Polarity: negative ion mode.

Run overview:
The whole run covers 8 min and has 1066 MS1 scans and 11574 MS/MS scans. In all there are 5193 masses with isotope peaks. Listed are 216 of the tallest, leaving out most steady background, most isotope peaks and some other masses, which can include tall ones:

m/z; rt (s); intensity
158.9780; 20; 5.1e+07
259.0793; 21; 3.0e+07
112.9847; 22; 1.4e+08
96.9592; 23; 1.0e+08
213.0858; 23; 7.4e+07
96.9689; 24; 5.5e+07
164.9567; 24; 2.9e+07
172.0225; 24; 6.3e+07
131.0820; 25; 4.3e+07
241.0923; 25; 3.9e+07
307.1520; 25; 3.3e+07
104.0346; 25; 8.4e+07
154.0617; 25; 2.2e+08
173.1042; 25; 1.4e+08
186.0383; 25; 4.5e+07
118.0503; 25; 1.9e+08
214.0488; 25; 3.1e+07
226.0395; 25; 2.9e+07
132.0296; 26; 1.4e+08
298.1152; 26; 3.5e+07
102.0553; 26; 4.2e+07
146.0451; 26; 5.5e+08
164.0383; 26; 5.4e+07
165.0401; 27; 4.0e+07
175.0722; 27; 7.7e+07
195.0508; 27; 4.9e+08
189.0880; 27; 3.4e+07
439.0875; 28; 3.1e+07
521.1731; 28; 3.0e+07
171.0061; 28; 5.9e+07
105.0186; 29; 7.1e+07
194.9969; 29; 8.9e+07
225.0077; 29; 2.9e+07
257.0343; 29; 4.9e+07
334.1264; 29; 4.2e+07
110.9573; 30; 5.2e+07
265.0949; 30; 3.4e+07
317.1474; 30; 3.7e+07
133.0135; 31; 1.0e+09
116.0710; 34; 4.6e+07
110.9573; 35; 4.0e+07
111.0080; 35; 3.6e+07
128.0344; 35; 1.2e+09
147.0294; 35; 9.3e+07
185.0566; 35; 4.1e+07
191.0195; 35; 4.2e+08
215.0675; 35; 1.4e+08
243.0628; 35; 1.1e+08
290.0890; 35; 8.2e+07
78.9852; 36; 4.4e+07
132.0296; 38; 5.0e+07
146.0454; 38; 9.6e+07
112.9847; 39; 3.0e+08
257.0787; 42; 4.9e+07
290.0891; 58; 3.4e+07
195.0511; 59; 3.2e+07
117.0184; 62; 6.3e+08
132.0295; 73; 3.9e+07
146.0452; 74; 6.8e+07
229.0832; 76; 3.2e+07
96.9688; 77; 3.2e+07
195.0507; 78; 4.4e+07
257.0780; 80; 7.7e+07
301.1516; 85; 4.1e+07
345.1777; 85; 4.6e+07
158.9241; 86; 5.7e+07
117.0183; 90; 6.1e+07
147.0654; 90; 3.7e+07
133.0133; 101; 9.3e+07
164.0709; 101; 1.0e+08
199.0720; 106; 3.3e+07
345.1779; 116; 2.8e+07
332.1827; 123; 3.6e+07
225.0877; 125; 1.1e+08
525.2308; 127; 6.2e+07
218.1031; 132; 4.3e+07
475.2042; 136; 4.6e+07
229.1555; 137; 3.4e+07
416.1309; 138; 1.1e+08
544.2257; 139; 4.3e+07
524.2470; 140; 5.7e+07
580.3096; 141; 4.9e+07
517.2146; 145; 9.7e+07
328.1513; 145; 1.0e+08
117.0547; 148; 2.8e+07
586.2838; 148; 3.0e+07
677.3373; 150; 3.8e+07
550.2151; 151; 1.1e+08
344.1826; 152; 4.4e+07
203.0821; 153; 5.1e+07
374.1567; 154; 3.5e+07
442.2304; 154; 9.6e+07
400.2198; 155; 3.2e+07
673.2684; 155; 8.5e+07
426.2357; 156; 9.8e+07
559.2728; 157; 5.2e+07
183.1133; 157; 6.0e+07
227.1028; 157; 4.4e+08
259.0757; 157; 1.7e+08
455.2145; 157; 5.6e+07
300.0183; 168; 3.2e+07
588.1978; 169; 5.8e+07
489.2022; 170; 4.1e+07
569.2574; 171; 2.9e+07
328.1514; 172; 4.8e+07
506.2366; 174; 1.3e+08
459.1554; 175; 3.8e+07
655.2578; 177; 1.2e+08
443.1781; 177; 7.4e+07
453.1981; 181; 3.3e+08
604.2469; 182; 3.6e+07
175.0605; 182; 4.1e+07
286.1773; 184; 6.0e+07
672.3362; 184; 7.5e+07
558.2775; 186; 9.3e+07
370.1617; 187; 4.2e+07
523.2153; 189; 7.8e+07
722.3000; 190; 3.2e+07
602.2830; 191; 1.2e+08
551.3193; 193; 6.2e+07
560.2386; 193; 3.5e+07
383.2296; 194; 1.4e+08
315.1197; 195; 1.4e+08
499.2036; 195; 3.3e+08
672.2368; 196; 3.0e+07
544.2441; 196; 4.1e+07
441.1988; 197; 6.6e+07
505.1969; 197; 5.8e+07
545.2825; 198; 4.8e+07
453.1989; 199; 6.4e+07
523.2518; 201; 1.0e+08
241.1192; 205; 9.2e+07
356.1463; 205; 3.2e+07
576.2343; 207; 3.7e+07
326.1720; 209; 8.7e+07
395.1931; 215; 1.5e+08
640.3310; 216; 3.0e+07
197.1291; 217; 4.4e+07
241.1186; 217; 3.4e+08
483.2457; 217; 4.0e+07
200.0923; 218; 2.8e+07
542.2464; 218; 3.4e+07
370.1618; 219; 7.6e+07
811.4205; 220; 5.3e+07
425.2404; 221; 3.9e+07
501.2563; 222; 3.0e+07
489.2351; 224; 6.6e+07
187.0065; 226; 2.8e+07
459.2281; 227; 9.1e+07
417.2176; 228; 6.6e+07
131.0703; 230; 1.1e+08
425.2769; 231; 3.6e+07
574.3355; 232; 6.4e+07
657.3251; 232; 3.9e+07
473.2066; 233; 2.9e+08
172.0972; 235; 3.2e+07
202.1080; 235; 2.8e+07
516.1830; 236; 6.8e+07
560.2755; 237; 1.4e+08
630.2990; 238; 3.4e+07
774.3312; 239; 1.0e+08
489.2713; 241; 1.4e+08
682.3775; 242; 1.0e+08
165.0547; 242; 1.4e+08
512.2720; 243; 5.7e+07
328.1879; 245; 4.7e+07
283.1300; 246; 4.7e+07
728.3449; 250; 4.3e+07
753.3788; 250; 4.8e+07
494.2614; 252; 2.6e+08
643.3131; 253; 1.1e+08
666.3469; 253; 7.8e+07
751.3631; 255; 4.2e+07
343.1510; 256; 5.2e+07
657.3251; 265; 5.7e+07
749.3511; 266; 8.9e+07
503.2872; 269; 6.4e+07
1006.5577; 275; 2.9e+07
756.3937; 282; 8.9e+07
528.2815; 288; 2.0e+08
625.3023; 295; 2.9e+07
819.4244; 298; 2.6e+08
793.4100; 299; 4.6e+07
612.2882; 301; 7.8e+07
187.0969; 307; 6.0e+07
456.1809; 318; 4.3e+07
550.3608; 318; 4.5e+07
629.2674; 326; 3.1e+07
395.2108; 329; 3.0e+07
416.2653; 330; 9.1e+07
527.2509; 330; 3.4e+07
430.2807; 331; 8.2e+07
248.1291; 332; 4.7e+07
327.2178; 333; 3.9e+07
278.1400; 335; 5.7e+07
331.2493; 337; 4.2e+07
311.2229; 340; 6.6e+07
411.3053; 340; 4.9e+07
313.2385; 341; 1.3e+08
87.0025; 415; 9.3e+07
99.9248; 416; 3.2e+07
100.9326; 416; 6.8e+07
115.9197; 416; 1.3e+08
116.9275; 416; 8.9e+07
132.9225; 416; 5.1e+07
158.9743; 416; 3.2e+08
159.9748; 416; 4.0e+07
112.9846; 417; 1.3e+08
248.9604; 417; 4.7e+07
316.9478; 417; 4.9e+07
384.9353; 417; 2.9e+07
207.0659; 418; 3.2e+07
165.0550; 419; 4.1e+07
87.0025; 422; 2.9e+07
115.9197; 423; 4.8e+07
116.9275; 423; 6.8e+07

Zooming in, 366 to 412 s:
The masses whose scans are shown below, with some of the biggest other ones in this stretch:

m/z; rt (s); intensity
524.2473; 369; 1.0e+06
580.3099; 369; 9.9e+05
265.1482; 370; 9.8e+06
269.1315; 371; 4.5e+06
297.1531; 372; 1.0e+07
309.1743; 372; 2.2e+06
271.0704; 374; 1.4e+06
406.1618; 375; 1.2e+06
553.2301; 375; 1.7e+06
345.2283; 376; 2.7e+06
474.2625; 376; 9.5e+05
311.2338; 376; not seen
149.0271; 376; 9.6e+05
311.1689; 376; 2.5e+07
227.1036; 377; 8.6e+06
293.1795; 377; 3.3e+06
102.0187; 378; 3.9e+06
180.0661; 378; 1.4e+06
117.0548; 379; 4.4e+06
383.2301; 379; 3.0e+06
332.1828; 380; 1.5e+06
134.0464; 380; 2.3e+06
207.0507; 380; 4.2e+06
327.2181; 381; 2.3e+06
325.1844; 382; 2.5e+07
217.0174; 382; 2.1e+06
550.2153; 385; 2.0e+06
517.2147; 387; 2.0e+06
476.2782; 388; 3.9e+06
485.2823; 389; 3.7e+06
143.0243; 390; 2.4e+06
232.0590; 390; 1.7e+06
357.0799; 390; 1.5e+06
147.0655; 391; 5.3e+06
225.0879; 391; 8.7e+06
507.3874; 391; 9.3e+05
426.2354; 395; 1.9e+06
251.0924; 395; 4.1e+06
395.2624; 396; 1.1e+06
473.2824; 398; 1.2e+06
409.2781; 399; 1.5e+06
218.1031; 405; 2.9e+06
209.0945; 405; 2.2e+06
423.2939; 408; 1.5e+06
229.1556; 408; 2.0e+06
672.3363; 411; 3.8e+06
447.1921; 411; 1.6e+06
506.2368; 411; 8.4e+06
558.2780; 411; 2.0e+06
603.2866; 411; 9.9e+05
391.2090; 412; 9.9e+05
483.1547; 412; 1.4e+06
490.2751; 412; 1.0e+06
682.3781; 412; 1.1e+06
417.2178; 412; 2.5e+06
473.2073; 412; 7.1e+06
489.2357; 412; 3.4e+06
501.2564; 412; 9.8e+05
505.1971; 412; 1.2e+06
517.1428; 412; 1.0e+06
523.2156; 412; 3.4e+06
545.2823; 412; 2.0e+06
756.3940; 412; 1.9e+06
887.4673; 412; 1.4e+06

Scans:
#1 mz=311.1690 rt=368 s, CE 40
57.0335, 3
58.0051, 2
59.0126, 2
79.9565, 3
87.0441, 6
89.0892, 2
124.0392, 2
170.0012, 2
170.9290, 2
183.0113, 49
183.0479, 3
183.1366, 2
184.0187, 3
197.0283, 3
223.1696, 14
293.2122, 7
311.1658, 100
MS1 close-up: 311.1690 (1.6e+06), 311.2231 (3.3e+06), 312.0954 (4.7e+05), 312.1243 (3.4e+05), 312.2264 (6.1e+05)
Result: C17H27O3S-; most likely C17H28O3S as [M-H]-. No structure assigned. (p = 0.91). Likely class: Benzene and substituted derivatives.
Possible structures for C17H28O3S [M-H]- (probability):
- 4-undecylbenzenesulfonic acid, CCCCCCCCCCCc1ccc(S(=O)(=O)O)cc1 44%
- 4-undecan-3-ylbenzenesulfonic acid, CCCCCCCCC(CC)c1ccc(S(=O)(=O)O)cc1 8%
- C11-LAS, CCCCCCC(CCCC)c1ccc(S(=O)(=O)O)cc1 4%
- other 44%
Fragment ions:
- 311.1658 precursor
- 223.1696 C14H23O2- (loss of C3H4OS)
- 183.1366 C11H19O2-
- 183.0479 C9H11O2S-
- 183.0113 C8H7O3S-
- 87.0441 C4H7O2-
- 57.0335 C3H5O-

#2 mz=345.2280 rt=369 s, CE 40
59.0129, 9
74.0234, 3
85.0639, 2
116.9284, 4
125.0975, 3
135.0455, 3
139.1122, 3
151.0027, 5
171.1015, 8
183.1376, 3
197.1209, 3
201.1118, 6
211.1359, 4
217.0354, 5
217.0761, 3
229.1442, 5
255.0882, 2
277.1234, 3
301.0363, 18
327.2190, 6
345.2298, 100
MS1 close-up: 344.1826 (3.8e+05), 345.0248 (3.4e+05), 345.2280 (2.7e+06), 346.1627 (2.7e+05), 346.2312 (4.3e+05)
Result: By mass alone: 125.0975 C8H13O-, 74.0234 C2H4NO2-, 59.0129 C2H3O2-. Possible markers: 74.0234 (glycinate).

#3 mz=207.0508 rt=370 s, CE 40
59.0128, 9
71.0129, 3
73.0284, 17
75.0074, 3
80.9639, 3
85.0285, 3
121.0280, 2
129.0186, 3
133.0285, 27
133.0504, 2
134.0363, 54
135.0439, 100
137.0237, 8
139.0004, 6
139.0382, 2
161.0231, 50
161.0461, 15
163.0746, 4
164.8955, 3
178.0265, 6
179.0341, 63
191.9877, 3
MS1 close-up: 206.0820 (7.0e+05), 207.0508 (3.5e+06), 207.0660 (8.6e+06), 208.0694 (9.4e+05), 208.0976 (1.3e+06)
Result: Ion formula probably C7H11O7-. Another ion of the same compound would help confirm this. The spectrum may be mixed.

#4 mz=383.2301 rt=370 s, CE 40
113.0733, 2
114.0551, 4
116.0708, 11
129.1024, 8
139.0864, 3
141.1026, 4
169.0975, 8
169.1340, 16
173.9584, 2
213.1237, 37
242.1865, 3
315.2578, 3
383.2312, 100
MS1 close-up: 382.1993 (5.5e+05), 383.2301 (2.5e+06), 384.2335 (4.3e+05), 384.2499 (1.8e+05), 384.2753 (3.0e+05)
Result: By mass alone: 169.1340 C9H17N2O-, 116.0708 C5H10NO2-, 114.0551 C5H8NO2-. Tentative formulas, best first: C18H31N4O5-, score 0.34; C23H31N2O3-, score 0.09.

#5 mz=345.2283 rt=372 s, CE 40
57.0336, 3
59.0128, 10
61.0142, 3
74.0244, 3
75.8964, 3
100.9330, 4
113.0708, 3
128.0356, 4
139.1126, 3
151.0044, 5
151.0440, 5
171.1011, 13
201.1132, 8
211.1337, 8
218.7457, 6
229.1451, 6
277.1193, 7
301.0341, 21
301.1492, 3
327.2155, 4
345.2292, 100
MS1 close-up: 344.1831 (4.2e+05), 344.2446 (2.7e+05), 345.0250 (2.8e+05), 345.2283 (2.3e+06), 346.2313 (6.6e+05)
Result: Losses from the precursor: H2O to 327.2155. By mass alone: 139.1126 C9H15O-, 113.0708 C5H9N2O-, 74.0244 C2H4NO2-, 59.0128 C2H3O2-, 57.0336 C3H5O-.

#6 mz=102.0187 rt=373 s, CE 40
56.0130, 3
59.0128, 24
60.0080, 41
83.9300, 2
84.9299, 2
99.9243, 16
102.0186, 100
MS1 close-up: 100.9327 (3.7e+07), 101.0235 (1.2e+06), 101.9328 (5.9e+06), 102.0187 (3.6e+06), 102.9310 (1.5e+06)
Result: Ion formula probably C3H4NO3-. (p = 0.83) The spectrum may be mixed.
Fragment ions:
- 102.0186 precursor
- 60.0080 CH2NO2- (loss of C2H2O)
- 59.0128 C2H3O2- (loss of HNCO)
- 56.0130 C2H2NO- (loss of CH2O2)

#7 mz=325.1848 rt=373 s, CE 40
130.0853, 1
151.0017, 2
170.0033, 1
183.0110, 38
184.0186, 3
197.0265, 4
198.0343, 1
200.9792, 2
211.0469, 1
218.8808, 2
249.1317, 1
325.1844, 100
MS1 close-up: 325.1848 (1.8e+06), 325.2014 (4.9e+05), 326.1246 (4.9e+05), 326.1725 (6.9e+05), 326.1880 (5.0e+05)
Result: Tentatively 4-dodecan-6-ylbenzenesulfonic acid, CCCCCCC(CCCCC)c1ccc(S(=O)(=O)O)cc1 or a related isomer (C18H30O3S, [M-H]-). (p = 0.52). Likely class: Benzene and substituted derivatives.
Fragment ions:
- 325.1844 precursor
- 197.0265 C9H9O3S-
- 183.0110 C8H7O3S-

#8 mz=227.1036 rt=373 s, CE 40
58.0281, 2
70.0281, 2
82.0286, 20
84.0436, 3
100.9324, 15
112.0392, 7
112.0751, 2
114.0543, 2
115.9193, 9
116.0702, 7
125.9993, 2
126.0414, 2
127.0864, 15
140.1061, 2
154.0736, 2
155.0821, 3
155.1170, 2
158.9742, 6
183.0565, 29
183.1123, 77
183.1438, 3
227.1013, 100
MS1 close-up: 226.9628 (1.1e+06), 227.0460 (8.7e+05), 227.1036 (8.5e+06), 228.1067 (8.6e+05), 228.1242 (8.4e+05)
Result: Likely Pyroglutamylvaline, CC(C)C(NC(=O)C1CCC(=O)N1)C(=O)O or a close isomer (C10H16N2O4, [M-H]-). (p = 0.74). Likely class: Carboxylic acids and derivatives.
Fragment ions:
- 227.1013 precursor
- 183.1123 C9H15N2O2- (loss of CO2)
- 127.0864 C6H11N2O-
- 116.0702 C5H10NO2-
- 112.0392 C5H6NO2-
- 82.0286 C4H4NO-

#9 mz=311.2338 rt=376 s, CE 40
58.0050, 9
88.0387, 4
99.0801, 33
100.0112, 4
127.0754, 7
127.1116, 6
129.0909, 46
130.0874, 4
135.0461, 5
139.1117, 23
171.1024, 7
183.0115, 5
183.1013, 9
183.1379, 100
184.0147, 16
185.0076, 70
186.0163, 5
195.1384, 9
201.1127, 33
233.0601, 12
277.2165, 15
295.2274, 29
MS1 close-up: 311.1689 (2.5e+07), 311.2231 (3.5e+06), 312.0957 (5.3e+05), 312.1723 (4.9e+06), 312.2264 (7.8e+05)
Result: Ion formula probably C17H31N2O3-. (p = 0.51).
Fragment ions:
- 195.1384 C12H19O2-
- 183.1379 C11H19O2-
- 183.1013 C10H15O3-
- 171.1024 C9H15O3-
- 139.1117 C9H15O-
- 130.0874 C6H12NO2-
- 129.0909 C7H13O2-
- 127.1116 C8H15O-
- 127.0754 C7H11O2-
- 99.0801 C6H11O-
- 88.0387 C3H6NO2-

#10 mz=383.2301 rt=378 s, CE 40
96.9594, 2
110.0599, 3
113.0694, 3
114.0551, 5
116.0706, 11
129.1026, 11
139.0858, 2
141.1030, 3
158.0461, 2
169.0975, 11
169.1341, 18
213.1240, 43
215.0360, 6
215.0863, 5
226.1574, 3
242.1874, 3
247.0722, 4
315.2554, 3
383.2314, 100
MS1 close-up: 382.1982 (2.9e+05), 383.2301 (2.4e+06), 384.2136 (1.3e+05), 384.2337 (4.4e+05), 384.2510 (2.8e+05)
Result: By mass alone: 169.1341 C9H17N2O-, 141.1030 C7H13N2O-, 116.0706 C5H10NO2-, 114.0551 C5H8NO2-. Tentative formulas, best first: C18H31N4O5-, score 0.17.

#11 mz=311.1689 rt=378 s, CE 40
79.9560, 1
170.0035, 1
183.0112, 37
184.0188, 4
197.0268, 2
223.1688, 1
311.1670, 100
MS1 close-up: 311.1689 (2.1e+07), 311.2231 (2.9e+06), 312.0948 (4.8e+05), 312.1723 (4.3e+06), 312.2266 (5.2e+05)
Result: C17H27O3S-; most likely C17H28O3S as [M-H]-. No structure assigned. (p = 0.99). Likely class: Benzene and substituted derivatives.
Possible structures for C17H28O3S [M-H]- (probability):
- 4-undecan-3-ylbenzenesulfonic acid, CCCCCCCCC(CC)c1ccc(S(=O)(=O)O)cc1 13%
- 4-undecan-6-ylbenzenesulfonic acid, CCCCCC(CCCCC)c1ccc(S(=O)(=O)O)cc1 11%
- C11-LAS, CCCCCCC(CCCC)c1ccc(S(=O)(=O)O)cc1 7%
- 4-undecan-2-ylbenzenesulfonic acid, CCCCCCCCCC(C)c1ccc(S(=O)(=O)O)cc1 7%
- other 62%
Fragment ions:
- 311.1670 precursor
- 197.0268 C9H9O3S-
- 183.0112 C8H7O3S-

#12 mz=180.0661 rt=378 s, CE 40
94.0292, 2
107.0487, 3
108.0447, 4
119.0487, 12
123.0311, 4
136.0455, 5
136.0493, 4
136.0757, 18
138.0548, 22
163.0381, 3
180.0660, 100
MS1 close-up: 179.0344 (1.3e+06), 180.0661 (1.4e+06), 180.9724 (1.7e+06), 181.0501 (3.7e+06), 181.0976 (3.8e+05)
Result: Composition C9H10NO3-; not identified further. (p = 1.00).
Fragment ions:
- 180.0660 precursor
- 163.0381 C9H7O3- (loss of NH3)
- 138.0548 C7H8NO2- (loss of C2H2O)
- 136.0757 C8H10NO- (loss of CO2)
- 119.0487 C8H7O- (loss of CH3NO2)
- 108.0447 C6H6NO- (loss of C3H4O2)
- 107.0487 C7H7O- (loss of C2H3NO2)
- 94.0292 C5H4NO- (loss of C4H6O2)

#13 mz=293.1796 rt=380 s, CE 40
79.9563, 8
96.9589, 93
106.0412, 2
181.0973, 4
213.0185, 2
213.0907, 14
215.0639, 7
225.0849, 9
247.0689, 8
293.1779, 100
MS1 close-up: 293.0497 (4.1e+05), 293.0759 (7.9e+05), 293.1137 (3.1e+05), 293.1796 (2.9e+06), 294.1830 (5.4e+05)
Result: C14H29O4S-; most likely C14H30O4S as [M-H]-. No structure assigned. (p = 0.96). Likely class: Organic sulfuric acids and derivatives.
Fragment ions:
- 293.1779 precursor
- 96.9589 HO4S-

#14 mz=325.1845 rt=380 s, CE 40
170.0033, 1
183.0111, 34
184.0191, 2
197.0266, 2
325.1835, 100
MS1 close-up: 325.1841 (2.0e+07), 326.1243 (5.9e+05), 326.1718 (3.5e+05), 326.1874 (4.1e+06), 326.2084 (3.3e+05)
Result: C18H29O3S-; most likely C18H30O3S as [M-H]-. No structure assigned. (p = 1.00). Likely class: Benzene and substituted derivatives.
Possible structures for C18H30O3S [M-H]- (probability):
- 4-dodecan-3-ylbenzenesulfonic acid, CCCCCCCCCC(CC)c1ccc(S(=O)(=O)O)cc1 17%
- 4-dodecan-6-ylbenzenesulfonic acid, CCCCCCC(CCCCC)c1ccc(S(=O)(=O)O)cc1 12%
- 4-dodecan-2-ylbenzenesulfonic acid, CCCCCCCCCCC(C)c1ccc(S(=O)(=O)O)cc1 6%
- Dodecylbenzenesulfonic acid, CCCCCCCCCCCCc1ccc(S(=O)(=O)O)cc1 5%
- other 60%
Fragment ions:
- 325.1835 precursor
- 197.0266 C9H9O3S-
- 183.0111 C8H7O3S-

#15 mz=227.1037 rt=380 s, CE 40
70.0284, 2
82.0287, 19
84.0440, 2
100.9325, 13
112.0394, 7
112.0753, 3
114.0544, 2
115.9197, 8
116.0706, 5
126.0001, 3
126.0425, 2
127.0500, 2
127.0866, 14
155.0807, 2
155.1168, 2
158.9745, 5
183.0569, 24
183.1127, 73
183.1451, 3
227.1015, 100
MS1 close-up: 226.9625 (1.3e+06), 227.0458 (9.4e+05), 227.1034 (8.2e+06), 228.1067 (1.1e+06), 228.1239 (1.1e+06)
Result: Likely Pyroglutamylvaline, CC(C)C(NC(=O)C1CCC(=O)N1)C(=O)O or a close isomer (C10H16N2O4, [M-H]-). (p = 0.74). Likely class: Carboxylic acids and derivatives.
Fragment ions:
- 227.1015 precursor
- 183.1127 C9H15N2O2- (loss of CO2)
- 127.0866 C6H11N2O-
- 116.0706 C5H10NO2-
- 112.0394 C5H6NO2-
- 82.0287 C4H4NO-

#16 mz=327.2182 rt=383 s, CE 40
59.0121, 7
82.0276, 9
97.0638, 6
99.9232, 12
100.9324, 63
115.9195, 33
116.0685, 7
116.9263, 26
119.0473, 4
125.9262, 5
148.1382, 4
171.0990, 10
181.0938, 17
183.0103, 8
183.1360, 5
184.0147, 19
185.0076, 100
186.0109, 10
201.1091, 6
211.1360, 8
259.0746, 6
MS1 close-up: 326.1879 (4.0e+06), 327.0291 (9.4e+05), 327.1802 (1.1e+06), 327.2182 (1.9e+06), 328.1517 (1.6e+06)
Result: Ion formula probably C18H31O5-. The call may need more than this one scan. The spectrum may be mixed.

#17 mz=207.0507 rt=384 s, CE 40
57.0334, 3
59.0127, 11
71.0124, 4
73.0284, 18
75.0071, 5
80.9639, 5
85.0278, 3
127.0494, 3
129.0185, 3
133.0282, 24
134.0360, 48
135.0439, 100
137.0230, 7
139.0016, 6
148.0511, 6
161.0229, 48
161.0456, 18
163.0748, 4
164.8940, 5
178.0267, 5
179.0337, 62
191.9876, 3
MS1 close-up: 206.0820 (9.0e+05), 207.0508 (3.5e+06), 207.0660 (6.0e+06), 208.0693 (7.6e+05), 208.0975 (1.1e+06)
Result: Ion formula probably C7H11O7-. Another ion of the same compound would help confirm this. The spectrum may be mixed.

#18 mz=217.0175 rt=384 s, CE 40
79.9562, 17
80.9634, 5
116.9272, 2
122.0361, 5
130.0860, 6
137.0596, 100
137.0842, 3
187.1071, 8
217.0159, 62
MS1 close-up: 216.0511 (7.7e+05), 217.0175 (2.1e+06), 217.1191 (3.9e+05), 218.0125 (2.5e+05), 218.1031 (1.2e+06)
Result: C8H9O5S-; most likely C8H10O5S as [M-H]-. No structure assigned. (p = 0.85). Likely class: Organic sulfuric acids and derivatives.
Possible structures for C8H10O5S [M-H]- (probability):
- 2-methoxy-4-methylphenol sulfate, COc1cc(C)ccc1OS(=O)(=O)O 21%
- other 79%
Fragment ions:
- 217.0159 precursor
- 137.0596 C8H9O2- (loss of SO3)
- 80.9634 HO3S-

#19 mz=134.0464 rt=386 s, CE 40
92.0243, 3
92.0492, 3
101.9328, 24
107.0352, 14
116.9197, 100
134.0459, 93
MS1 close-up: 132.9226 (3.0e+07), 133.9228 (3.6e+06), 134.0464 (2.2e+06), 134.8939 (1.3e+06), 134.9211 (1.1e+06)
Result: Composition C5H4N5-; not identified further. Much of the strong signal is not assigned to this ion. The spectrum may be mixed.

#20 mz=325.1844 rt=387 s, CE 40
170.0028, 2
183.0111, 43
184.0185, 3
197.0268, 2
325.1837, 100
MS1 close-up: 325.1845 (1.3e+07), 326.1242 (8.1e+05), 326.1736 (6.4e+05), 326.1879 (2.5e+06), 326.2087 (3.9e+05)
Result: Tentatively 4-dodecan-6-ylbenzenesulfonic acid, CCCCCCC(CCCCC)c1ccc(S(=O)(=O)O)cc1 or a related isomer (C18H30O3S, [M-H]-). (p = 0.52). Likely class: Benzene and substituted derivatives.
Fragment ions:
- 325.1837 precursor
- 197.0268 C9H9O3S-
- 183.0111 C8H7O3S-

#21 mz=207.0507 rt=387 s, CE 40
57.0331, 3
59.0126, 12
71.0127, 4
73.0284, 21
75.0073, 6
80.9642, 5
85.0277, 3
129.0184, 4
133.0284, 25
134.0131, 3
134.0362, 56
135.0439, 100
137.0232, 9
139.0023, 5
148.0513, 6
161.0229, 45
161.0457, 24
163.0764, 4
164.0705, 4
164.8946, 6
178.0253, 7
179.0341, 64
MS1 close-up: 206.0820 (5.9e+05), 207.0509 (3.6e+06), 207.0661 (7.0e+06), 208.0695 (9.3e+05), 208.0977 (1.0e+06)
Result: Ion formula probably C7H11O7-. Another ion of the same compound would help confirm this. The spectrum may be mixed.

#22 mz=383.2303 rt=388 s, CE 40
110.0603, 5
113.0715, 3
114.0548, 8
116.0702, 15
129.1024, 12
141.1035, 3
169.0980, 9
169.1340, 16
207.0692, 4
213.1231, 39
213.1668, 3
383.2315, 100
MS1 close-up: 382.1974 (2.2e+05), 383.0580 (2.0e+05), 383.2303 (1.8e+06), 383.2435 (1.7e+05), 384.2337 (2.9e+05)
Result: By mass alone: 141.1035 C7H13N2O-, 116.0702 C5H10NO2-, 114.0548 C5H8NO2-, 113.0715 C5H9N2O-. Tentative formulas, best first: C18H31N4O5-, score 0.17.

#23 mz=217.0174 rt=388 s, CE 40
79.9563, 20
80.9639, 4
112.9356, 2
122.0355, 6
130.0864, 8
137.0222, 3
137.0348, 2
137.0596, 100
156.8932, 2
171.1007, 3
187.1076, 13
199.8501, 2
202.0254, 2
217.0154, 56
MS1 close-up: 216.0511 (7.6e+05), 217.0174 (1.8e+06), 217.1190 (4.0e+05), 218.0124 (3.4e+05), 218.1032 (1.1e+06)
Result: C8H9O5S-; most likely C8H10O5S as [M-H]-. No structure assigned. (p = 0.84). Likely class: Organic sulfuric acids and derivatives.
Possible structures for C8H10O5S [M-H]- (probability):
- 2-methoxy-4-methylphenol sulfate, COc1cc(C)ccc1OS(=O)(=O)O 21%
- other 79%
Fragment ions:
- 217.0154 precursor
- 137.0596 C8H9O2- (loss of SO3)

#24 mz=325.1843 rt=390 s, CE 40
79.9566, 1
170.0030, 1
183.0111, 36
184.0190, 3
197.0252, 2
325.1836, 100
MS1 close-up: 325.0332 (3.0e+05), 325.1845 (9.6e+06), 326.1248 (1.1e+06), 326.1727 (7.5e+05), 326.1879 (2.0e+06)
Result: Tentatively 4-dodecan-6-ylbenzenesulfonic acid, CCCCCCC(CCCCC)c1ccc(S(=O)(=O)O)cc1 or a related isomer (C18H30O3S, [M-H]-). (p = 0.52). Likely class: Benzene and substituted derivatives.
Fragment ions:
- 325.1836 precursor
- 197.0252 C9H9O3S-
- 183.0111 C8H7O3S-

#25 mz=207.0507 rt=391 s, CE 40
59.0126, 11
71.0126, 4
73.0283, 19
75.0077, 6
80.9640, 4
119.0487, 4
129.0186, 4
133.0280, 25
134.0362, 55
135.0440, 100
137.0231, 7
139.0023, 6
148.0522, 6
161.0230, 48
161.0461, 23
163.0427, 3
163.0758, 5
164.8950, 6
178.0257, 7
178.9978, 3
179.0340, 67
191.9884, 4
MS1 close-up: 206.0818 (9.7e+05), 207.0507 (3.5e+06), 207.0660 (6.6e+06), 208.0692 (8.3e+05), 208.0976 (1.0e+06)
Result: Ion formula probably C7H11O7-. Another ion of the same compound would help confirm this. The spectrum may be mixed.

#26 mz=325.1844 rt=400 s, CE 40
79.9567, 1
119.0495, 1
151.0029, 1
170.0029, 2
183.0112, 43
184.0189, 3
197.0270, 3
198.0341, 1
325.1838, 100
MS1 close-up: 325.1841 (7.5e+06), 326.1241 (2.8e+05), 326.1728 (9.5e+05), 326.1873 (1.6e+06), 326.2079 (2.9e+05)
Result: Tentatively 4-dodecan-6-ylbenzenesulfonic acid, CCCCCCC(CCCCC)c1ccc(S(=O)(=O)O)cc1 or a related isomer (C18H30O3S, [M-H]-). (p = 0.52). Likely class: Benzene and substituted derivatives.
Fragment ions:
- 325.1838 precursor
- 197.0270 C9H9O3S-
- 183.0112 C8H7O3S-

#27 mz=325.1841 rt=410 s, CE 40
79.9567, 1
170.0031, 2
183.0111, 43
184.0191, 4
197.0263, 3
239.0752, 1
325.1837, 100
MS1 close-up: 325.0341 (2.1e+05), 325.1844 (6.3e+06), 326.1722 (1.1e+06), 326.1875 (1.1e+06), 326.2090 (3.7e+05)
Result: Tentatively 4-dodecan-6-ylbenzenesulfonic acid, CCCCCCC(CCCCC)c1ccc(S(=O)(=O)O)cc1 or a related isomer (C18H30O3S, [M-H]-). (p = 0.52). Likely class: Benzene and substituted derivatives.
Fragment ions:
- 325.1837 precursor
- 197.0263 C9H9O3S-
- 183.0111 C8H7O3S-

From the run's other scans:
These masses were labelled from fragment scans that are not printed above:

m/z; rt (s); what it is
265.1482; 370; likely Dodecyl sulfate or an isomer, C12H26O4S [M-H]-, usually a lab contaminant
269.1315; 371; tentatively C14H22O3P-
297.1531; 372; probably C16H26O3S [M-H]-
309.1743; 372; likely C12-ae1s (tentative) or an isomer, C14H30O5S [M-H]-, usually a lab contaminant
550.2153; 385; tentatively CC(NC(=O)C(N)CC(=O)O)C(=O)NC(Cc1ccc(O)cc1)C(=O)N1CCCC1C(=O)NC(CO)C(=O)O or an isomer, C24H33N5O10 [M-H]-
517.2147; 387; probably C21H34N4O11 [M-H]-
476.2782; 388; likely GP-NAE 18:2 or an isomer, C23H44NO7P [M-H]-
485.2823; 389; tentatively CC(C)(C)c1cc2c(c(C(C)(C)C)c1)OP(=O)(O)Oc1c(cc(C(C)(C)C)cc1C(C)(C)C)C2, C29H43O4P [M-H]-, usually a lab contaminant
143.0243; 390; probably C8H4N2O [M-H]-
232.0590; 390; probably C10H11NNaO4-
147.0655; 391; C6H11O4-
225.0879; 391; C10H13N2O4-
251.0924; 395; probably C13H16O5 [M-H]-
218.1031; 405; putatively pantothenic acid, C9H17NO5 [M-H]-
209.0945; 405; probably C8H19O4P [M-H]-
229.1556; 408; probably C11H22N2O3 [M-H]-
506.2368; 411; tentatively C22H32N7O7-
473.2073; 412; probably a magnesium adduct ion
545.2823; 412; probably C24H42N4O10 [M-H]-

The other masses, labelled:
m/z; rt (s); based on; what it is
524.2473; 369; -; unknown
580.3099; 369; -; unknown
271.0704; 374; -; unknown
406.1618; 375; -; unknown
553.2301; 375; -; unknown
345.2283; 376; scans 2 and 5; unknown
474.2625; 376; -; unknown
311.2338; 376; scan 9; tentatively C17H31N2O3- (not in the survey scan, so doubtful)
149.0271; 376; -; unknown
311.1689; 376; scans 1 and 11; probably C17H28O3S [M-H]-
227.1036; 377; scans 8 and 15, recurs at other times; likely Pyroglutamylvaline or an isomer, C10H16N2O4 [M-H]- (perhaps background, or a peak's tail)
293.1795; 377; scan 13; probably C14H30O4S [M-H]-
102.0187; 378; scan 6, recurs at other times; tentatively C3H4NO3- (the spectrum may be mixed) (perhaps background, or a peak's tail)
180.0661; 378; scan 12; C9H10NO3-
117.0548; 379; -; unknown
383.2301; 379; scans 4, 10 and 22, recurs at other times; unknown (perhaps background, or a peak's tail)
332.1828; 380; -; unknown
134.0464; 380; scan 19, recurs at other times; probably C5H4N5- (the spectrum may be mixed) (perhaps background, or a peak's tail)
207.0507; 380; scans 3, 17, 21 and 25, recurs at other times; tentatively C7H11O7- (the spectrum may be mixed) (perhaps background, or a peak's tail)
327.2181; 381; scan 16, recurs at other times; tentatively C18H31O5- (the spectrum may be mixed) (perhaps background, or a peak's tail)
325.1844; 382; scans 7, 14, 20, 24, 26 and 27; tentatively 4-dodecan-6-ylbenzenesulfonic acid or an isomer, C18H30O3S [M-H]-, usually a lab contaminant
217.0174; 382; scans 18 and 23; probably C8H10O5S [M-H]-
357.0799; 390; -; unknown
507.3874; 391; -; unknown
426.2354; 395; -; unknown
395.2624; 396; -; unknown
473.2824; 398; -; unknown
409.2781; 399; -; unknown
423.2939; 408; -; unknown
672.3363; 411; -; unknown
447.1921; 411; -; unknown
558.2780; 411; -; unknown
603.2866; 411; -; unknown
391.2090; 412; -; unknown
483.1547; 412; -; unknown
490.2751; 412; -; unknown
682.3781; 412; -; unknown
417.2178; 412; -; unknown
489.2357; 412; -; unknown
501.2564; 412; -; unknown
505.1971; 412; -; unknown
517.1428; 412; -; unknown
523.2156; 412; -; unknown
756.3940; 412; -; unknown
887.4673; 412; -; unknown